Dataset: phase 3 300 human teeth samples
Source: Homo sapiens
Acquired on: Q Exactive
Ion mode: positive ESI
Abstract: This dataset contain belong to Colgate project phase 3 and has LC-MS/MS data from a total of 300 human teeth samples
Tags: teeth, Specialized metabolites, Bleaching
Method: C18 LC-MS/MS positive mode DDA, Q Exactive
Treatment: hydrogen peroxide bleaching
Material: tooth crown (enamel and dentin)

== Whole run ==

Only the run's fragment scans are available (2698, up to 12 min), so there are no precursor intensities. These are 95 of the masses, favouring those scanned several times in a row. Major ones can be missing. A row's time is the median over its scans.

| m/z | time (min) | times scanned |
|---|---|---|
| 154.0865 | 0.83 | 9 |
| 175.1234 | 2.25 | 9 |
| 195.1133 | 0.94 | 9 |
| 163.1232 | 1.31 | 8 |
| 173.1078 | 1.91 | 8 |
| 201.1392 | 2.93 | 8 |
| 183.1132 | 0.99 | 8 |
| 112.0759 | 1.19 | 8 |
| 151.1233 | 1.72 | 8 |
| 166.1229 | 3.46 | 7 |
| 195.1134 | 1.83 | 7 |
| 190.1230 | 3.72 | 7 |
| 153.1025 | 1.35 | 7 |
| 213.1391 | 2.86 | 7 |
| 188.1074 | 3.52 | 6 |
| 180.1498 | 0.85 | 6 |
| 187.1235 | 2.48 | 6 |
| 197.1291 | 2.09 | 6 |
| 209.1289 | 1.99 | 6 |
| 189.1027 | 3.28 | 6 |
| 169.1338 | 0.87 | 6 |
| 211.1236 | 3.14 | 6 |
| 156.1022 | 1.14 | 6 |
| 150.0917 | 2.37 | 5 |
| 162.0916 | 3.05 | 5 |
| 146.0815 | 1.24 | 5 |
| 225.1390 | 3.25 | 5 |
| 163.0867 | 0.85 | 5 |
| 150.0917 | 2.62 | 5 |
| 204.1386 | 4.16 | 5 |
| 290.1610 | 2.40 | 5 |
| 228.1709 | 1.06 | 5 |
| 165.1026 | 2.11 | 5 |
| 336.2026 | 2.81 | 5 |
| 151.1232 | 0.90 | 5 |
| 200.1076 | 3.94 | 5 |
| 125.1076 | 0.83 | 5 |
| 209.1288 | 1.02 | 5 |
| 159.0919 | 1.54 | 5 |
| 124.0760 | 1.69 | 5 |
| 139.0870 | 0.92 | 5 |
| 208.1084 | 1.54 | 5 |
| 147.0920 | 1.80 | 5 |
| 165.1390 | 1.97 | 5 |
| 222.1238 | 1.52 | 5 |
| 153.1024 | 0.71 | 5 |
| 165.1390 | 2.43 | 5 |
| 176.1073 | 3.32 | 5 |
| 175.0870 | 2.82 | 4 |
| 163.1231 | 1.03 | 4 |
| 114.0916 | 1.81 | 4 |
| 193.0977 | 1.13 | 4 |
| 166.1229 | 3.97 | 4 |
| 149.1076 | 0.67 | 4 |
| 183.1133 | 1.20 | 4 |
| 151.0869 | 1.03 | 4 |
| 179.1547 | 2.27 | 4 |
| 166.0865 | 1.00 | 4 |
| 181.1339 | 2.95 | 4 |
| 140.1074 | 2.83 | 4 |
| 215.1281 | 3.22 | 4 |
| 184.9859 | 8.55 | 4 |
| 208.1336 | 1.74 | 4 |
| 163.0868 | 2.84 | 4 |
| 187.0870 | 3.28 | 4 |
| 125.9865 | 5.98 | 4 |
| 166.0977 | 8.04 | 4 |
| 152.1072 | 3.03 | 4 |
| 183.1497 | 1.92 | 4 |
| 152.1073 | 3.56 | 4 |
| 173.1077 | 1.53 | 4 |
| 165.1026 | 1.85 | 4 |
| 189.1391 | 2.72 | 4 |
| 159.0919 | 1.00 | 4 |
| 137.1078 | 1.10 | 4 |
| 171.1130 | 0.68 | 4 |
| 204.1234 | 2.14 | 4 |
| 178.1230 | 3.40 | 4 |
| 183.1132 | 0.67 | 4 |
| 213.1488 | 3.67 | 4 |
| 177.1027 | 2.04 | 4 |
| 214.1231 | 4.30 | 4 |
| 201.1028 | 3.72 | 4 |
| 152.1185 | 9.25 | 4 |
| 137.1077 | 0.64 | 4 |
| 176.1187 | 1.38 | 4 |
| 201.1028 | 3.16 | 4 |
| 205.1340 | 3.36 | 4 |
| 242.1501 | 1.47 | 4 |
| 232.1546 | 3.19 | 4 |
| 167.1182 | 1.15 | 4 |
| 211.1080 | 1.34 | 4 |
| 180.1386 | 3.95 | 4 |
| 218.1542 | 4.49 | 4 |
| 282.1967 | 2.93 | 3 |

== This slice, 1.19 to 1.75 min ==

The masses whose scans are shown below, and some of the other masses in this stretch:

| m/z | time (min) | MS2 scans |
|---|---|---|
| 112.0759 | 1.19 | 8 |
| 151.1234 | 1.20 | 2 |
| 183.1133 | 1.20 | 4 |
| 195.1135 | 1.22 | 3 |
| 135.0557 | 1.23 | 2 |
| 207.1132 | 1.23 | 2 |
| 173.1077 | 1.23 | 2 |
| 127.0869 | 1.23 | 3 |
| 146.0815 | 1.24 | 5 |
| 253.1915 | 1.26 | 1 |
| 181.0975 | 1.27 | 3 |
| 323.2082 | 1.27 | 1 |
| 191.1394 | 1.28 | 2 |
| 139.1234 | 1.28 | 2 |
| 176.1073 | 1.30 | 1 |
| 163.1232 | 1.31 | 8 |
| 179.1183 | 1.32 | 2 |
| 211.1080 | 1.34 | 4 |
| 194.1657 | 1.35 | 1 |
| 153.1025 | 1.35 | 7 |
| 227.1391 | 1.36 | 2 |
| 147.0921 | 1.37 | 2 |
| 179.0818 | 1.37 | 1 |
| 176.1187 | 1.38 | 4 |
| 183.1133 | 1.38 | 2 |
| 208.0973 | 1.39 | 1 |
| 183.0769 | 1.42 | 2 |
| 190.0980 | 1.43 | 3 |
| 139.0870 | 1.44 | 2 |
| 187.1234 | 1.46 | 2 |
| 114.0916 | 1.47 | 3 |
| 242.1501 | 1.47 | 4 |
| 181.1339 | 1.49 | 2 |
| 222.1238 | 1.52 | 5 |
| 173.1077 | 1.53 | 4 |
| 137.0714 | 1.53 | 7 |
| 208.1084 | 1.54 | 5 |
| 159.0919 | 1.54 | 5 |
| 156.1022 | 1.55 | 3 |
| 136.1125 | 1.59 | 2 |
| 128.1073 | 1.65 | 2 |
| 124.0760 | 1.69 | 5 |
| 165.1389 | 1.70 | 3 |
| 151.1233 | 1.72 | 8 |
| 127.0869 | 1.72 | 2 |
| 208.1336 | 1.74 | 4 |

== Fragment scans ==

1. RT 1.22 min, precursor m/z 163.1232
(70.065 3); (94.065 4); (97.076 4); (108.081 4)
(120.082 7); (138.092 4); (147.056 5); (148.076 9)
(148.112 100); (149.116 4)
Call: Ion formula C10H15N2+; adduct and structure open.

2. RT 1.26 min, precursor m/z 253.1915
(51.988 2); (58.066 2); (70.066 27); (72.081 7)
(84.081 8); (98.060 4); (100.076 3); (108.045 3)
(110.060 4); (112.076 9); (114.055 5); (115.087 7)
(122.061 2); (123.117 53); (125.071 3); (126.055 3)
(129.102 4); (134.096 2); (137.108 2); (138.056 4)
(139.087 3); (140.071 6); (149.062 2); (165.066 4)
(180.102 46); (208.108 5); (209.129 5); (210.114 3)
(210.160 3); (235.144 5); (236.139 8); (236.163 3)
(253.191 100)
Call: C14H25N2O2+; most likely C14H24N2O2 as [M+H]+. No structure assigned.
Peak formulas, by exact mass:
  58.066 C3H8N+
  70.066 C4H8N+
  72.081 C4H10N+
  84.081 C5H10N+
  98.060 C5H8NO+
  100.076 C5H10NO+
  108.045 C6H6NO+
  110.060 C6H8NO+
  112.076 C6H10NO+
  114.055 C5H8NO2+
  115.087 C5H11N2O+
  122.061 C7H8NO+
  123.117 C9H15+
  125.071 C6H9N2O+
  126.055 C6H8NO2+
  129.102 C6H13N2O+
  134.096 C9H12N+
  137.108 C8H13N2+
  138.056 C7H8NO2+
  139.087 C7H11N2O+
  140.071 C7H10NO2+
  180.102 C10H14NO2+
  209.129 C11H17N2O2+
  253.191 C14H25N2O2+ (precursor)

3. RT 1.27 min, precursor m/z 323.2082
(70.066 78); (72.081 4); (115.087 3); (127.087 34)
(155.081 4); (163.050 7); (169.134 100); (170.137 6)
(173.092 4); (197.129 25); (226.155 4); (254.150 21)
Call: C16H27N4O3+; most likely C16H26N4O3 as [M+H]+. No structure assigned.
Peak formulas, by exact mass:
  70.066 C4H8N+
  72.081 C4H10N+
  127.087 C6H11N2O+
  163.050 C8H7N2O2+
  169.134 C9H17N2O+
  197.129 C10H17N2O2+
  254.150 C12H20N3O3+

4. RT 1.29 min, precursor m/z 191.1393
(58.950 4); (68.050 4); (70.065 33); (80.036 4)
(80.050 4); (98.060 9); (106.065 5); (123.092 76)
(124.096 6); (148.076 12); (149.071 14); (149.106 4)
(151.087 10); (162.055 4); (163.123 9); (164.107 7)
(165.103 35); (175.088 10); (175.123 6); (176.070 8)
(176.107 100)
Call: Tentative composition C8H19N2O3+. A better scan would help confirm this. Some main peaks are unassigned, so the spectrum may be mixed.

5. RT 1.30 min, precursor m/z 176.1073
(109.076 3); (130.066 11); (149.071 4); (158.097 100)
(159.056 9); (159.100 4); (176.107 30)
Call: C11H14NO+; most likely C11H13NO as [M+H]+. No structure assigned.
Peak formulas, by exact mass:
  130.066 C9H8N+
  158.097 C11H12N+
  176.107 C11H14NO+ (precursor)

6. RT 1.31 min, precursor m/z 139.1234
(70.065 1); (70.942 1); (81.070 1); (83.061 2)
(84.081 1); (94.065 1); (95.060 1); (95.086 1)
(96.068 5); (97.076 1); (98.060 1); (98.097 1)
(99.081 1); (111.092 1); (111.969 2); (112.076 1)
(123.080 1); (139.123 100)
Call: C8H15N2+; most likely C8H14N2 as [M+H]+. No structure assigned.
Peak formulas, by exact mass:
  70.065 C4H8N+
  81.070 C6H9+
  83.061 C4H7N2+
  84.081 C5H10N+
  94.065 C6H8N+
  95.060 C5H7N2+
  95.086 C7H11+
  97.076 C5H9N2+
  98.097 C6H12N+
  111.092 C6H11N2+
  139.123 C8H15N2+ (precursor)
Ranked candidates:
  0.12 C4mim, CCCCn1cc[n+](C)c1 as [M]+
  0.06 1-methyl-5-(2-methylpropyl)imidazole, CC(C)Cc1cncn1C as [M+H]+
  0.06 5-butyl-2-methyl-1H-imidazole, CCCCc1cnc(C)[nH]1 as [M+H]+
  0.76 other

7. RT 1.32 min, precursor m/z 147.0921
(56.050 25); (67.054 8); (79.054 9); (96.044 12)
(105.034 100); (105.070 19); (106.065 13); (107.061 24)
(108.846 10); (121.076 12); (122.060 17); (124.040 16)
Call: Tentative composition C9H11N2+. A better scan would help confirm this. Some main peaks are unassigned, so the spectrum may be mixed.

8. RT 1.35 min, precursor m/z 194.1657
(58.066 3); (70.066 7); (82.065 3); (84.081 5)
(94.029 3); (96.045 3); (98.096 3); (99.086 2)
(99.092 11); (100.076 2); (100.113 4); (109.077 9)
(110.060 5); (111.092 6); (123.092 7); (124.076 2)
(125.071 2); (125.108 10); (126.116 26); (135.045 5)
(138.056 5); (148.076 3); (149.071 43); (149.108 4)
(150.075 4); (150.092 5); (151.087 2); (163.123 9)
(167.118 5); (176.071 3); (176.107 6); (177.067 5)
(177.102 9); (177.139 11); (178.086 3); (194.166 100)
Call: Tentative composition C11H20N3+. This ion alone may not settle the call.
Peak formulas, by exact mass:
  58.066 C3H8N+
  70.066 C4H8N+
  82.065 C5H8N+
  84.081 C5H10N+
  98.096 C6H12N+
  99.092 C5H11N2+
  100.113 C6H14N+
  109.077 C6H9N2+
  111.092 C6H11N2+
  123.092 C7H11N2+
  125.108 C7H13N2+
  149.108 C9H13N2+
  163.123 C10H15N2+
  177.139 C11H17N2+
  194.166 C11H20N3+ (precursor)

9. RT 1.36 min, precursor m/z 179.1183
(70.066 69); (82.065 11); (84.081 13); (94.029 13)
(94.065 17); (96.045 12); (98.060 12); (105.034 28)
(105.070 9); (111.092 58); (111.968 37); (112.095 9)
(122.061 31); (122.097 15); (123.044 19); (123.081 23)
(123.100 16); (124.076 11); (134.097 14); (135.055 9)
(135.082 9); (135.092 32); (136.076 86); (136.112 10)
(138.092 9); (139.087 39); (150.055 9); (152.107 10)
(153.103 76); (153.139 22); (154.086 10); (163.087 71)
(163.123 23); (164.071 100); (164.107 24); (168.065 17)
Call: Tentative composition C10H15N2O+.
Peak formulas, by exact mass:
  70.066 C4H8N+
  82.065 C5H8N+
  84.081 C5H10N+
  94.029 C5H4NO+
  94.065 C6H8N+
  96.045 C5H6NO+
  98.060 C5H8NO+
  105.034 C7H5O+
  105.070 C8H9+
  111.092 C6H11N2+
  122.061 C7H8NO+
  122.097 C8H12N+
  123.081 C8H11O+
  124.076 C7H10NO+
  134.097 C9H12N+
  135.055 C7H7N2O+
  135.092 C8H11N2+
  136.076 C8H10NO+
  136.112 C9H14N+
  138.092 C8H12NO+
  139.087 C7H11N2O+
  152.107 C9H14NO+
  153.103 C8H13N2O+
  163.087 C9H11N2O+

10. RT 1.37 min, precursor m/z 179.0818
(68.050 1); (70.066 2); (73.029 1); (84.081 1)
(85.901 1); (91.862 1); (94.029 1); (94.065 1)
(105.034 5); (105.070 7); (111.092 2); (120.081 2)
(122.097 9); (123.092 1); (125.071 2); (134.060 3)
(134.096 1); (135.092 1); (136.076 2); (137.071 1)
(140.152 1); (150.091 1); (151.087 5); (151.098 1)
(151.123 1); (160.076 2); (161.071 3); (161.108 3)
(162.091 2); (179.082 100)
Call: Tentative composition C9H11N2O2+.
Peak formulas, by exact mass:
  68.050 C4H6N+
  70.066 C4H8N+
  73.029 C3H5O2+
  94.029 C5H4NO+
  94.065 C6H8N+
  105.034 C7H5O+
  105.070 C8H9+
  120.081 C8H10N+
  123.092 C7H11N2+
  125.071 C6H9N2O+
  134.060 C8H8NO+
  135.092 C8H11N2+
  136.076 C8H10NO+
  137.071 C7H9N2O+
  151.087 C8H11N2O+
  161.071 C9H9N2O+
  179.082 C9H11N2O2+ (precursor)

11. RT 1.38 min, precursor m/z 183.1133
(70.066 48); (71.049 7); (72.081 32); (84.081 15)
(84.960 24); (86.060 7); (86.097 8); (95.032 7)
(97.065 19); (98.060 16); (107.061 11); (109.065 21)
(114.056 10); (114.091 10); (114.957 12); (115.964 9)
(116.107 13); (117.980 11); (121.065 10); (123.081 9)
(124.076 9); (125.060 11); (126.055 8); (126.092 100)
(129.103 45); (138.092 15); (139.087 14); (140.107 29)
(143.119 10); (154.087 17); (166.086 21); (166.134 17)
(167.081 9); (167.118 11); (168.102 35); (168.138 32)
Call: C9H15N2O2+; most likely C9H14N2O2 as [M+H]+. No structure assigned.
Peak formulas, by exact mass:
  70.066 C4H8N+
  71.049 C4H7O+
  72.081 C4H10N+
  84.081 C5H10N+
  86.060 C4H8NO+
  86.097 C5H12N+
  97.065 C6H9O+
  98.060 C5H8NO+
  107.061 C6H7N2+
  109.065 C7H9O+
  114.056 C5H8NO2+
  114.091 C6H12NO+
  116.107 C6H14NO+
  121.065 C8H9O+
  123.081 C8H11O+
  124.076 C7H10NO+
  125.060 C7H9O2+
  126.055 C6H8NO2+
  126.092 C7H12NO+
  129.103 C6H13N2O+
  138.092 C8H12NO+
  139.087 C7H11N2O+
  140.107 C8H14NO+
  154.087 C8H12NO2+
  166.086 C9H12NO2+
  167.081 C8H11N2O2+

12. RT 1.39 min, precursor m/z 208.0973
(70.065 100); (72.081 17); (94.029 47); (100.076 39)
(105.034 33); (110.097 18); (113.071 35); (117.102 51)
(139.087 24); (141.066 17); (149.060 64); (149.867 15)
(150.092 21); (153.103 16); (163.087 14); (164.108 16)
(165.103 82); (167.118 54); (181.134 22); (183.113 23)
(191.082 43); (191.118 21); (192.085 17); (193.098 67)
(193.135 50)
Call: Tentative composition C11H14NO3+. This ion alone may not settle the call. Some main peaks are unassigned, so the spectrum may be mixed.

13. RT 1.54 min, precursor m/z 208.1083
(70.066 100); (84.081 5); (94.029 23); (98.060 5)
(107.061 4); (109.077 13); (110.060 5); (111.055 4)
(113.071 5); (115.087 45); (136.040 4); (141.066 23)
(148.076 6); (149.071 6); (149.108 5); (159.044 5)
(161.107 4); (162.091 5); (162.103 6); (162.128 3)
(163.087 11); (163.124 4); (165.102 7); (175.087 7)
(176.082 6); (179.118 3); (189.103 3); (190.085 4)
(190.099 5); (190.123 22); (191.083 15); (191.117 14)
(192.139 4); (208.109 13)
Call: C10H14N3O2+; most likely C10H13N3O2 as [M+H]+. No structure assigned.
Peak formulas, by exact mass:
  70.066 C4H8N+
  84.081 C5H10N+
  94.029 C5H4NO+
  98.060 C5H8NO+
  109.077 C6H9N2+
  110.060 C6H8NO+
  111.055 C5H7N2O+
  113.071 C5H9N2O+
  115.087 C5H11N2O+
  136.040 C7H6NO2+
  141.066 C6H9N2O2+
  148.076 C9H10NO+
  149.071 C8H9N2O+
  149.108 C9H13N2+
  162.103 C9H12N3+
  163.087 C9H11N2O+
  165.102 C9H13N2O+
  176.082 C9H10N3O+
  191.083 C10H11N2O2+
  208.109 C10H14N3O2+ (precursor)
Ranked candidates for C10H13N3O2 [M+H]+:
  0.35 N-(2-oxopiperidin-3-yl)-1H-pyrrole-2-carboxamide, O=C(NC1CCCNC1=O)c1ccc[nH]1
  0.07 1-(1H-pyrrole-2-carbonyl)pyrrolidine-2-carboxamide, NC(=O)C1CCCN1C(=O)c1ccc[nH]1
  0.58 other

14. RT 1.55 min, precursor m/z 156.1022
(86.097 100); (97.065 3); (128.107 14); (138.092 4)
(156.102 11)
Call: Ion formula C8H14NO2+; adduct and structure open.
Peak formulas, by exact mass:
  86.097 C5H12N+
  128.107 C7H14NO+
  138.092 C8H12NO+
  156.102 C8H14NO2+ (precursor)

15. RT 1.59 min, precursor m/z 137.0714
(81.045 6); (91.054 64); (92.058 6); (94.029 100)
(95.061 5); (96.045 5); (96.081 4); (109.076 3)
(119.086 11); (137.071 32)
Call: Tentative composition C7H9N2O+.
Peak formulas, by exact mass:
  81.045 C4H5N2+
  94.029 C5H4NO+
  95.061 C5H7N2+
  96.045 C5H6NO+
  137.071 C7H9N2O+ (precursor)

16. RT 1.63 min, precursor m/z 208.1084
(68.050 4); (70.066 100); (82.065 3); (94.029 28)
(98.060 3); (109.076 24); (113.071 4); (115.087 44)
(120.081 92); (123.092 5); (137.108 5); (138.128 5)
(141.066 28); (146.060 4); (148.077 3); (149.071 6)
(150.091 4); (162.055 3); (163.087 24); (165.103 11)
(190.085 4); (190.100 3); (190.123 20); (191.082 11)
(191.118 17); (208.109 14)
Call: Ion formula C10H14N3O2+; adduct and structure open.
Peak formulas, by exact mass:
  70.066 C4H8N+
  94.029 C5H4NO+
  109.076 C6H9N2+
  115.087 C5H11N2O+
  120.081 C8H10N+
  123.092 C7H11N2+
  137.108 C8H13N2+
  141.066 C6H9N2O2+
  149.071 C8H9N2O+
  163.087 C9H11N2O+
  165.103 C9H13N2O+
  191.082 C10H11N2O2+
  208.109 C10H14N3O2+ (precursor)

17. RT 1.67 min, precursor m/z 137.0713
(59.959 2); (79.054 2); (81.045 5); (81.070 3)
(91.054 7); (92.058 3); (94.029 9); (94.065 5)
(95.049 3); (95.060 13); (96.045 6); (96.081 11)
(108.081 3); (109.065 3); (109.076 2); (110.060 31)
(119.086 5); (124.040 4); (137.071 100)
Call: Ion formula C7H9N2O+; adduct and structure open.
Peak formulas, by exact mass:
  79.054 C6H7+
  81.045 C4H5N2+
  81.070 C6H9+
  94.029 C5H4NO+
  94.065 C6H8N+
  95.049 C6H7O+
  95.060 C5H7N2+
  96.045 C5H6NO+
  109.076 C6H9N2+
  110.060 C6H8NO+
  137.071 C7H9N2O+ (precursor)

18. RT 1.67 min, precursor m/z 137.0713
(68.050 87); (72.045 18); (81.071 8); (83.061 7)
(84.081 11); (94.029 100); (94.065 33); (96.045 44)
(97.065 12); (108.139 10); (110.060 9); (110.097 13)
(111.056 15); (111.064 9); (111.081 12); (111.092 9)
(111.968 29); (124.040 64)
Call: Ion formula C7H9N2O+; adduct and structure open.
Peak formulas, by exact mass:
  68.050 C4H6N+
  72.045 C3H6NO+
  81.071 C6H9+
  83.061 C4H7N2+
  94.029 C5H4NO+
  94.065 C6H8N+
  96.045 C5H6NO+
  97.065 C6H9O+
  110.060 C6H8NO+
  111.056 C5H7N2O+

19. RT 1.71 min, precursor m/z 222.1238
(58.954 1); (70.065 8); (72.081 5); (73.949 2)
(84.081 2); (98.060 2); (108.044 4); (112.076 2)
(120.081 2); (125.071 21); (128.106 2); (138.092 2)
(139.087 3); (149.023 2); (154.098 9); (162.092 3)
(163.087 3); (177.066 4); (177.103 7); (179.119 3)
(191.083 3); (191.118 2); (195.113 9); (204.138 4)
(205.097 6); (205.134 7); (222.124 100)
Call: Ion formula C11H16N3O2+; adduct and structure open.
Peak formulas, by exact mass:
  70.065 C4H8N+
  72.081 C4H10N+
  84.081 C5H10N+
  98.060 C5H8NO+
  108.044 C6H6NO+
  112.076 C6H10NO+
  120.081 C8H10N+
  125.071 C6H9N2O+
  138.092 C8H12NO+
  139.087 C7H11N2O+
  154.098 C7H12N3O+
  162.092 C10H12NO+
  163.087 C9H11N2O+
  177.066 C9H9N2O2+
  177.103 C10H13N2O+
  179.119 C10H15N2O+
  191.083 C10H11N2O2+
  195.113 C10H15N2O2+
  205.097 C11H13N2O2+
  222.124 C11H16N3O2+ (precursor)

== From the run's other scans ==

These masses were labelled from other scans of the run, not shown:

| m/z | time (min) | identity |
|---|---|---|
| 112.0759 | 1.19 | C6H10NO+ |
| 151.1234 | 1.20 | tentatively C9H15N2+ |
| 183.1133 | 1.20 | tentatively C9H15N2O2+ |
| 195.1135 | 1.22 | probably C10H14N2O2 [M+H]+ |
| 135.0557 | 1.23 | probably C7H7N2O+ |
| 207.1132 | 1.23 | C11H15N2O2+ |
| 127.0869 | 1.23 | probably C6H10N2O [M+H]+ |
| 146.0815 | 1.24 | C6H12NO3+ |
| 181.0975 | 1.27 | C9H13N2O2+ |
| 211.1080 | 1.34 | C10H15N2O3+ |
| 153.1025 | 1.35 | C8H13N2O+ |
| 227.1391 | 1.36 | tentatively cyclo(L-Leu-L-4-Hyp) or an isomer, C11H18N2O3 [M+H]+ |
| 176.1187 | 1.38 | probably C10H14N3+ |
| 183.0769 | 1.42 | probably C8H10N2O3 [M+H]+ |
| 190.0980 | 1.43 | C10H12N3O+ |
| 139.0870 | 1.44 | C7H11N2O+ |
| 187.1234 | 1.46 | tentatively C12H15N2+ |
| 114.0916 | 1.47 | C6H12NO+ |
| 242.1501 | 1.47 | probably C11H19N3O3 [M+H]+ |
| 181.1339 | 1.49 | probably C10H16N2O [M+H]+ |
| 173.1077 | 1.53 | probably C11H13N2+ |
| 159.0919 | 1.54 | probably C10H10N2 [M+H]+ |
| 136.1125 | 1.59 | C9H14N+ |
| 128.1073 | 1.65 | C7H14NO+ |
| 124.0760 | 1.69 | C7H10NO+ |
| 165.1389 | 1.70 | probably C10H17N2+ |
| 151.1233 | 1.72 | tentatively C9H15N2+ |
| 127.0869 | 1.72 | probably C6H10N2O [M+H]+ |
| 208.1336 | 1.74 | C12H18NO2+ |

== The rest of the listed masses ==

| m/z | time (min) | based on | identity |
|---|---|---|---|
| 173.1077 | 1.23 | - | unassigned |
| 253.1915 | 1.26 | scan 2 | probably C14H24N2O2 [M+H]+ |
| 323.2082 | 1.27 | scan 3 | probably C16H26N4O3 [M+H]+ |
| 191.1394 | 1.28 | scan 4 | tentatively C8H19N2O3+ (the spectrum may be mixed) |
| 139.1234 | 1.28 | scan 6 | probably C8H14N2 [M+H]+ |
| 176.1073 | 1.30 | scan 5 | probably C11H13NO [M+H]+ |
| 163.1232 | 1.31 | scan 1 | probably C10H15N2+ |
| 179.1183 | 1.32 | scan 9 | tentatively C10H15N2O+ |
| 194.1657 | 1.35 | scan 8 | tentatively C11H20N3+ |
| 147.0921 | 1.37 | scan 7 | tentatively C9H11N2+ (the spectrum may be mixed) |
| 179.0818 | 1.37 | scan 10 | tentatively C9H11N2O2+ |
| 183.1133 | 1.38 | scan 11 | probably C9H14N2O2 [M+H]+ |
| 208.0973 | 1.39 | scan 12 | tentatively C11H14NO3+ (the spectrum may be mixed) |
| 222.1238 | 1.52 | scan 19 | C11H16N3O2+ |
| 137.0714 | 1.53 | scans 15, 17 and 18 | tentatively C7H9N2O+ |
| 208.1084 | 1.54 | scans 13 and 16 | probably C10H13N3O2 [M+H]+ |
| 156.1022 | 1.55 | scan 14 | C8H14NO2+ |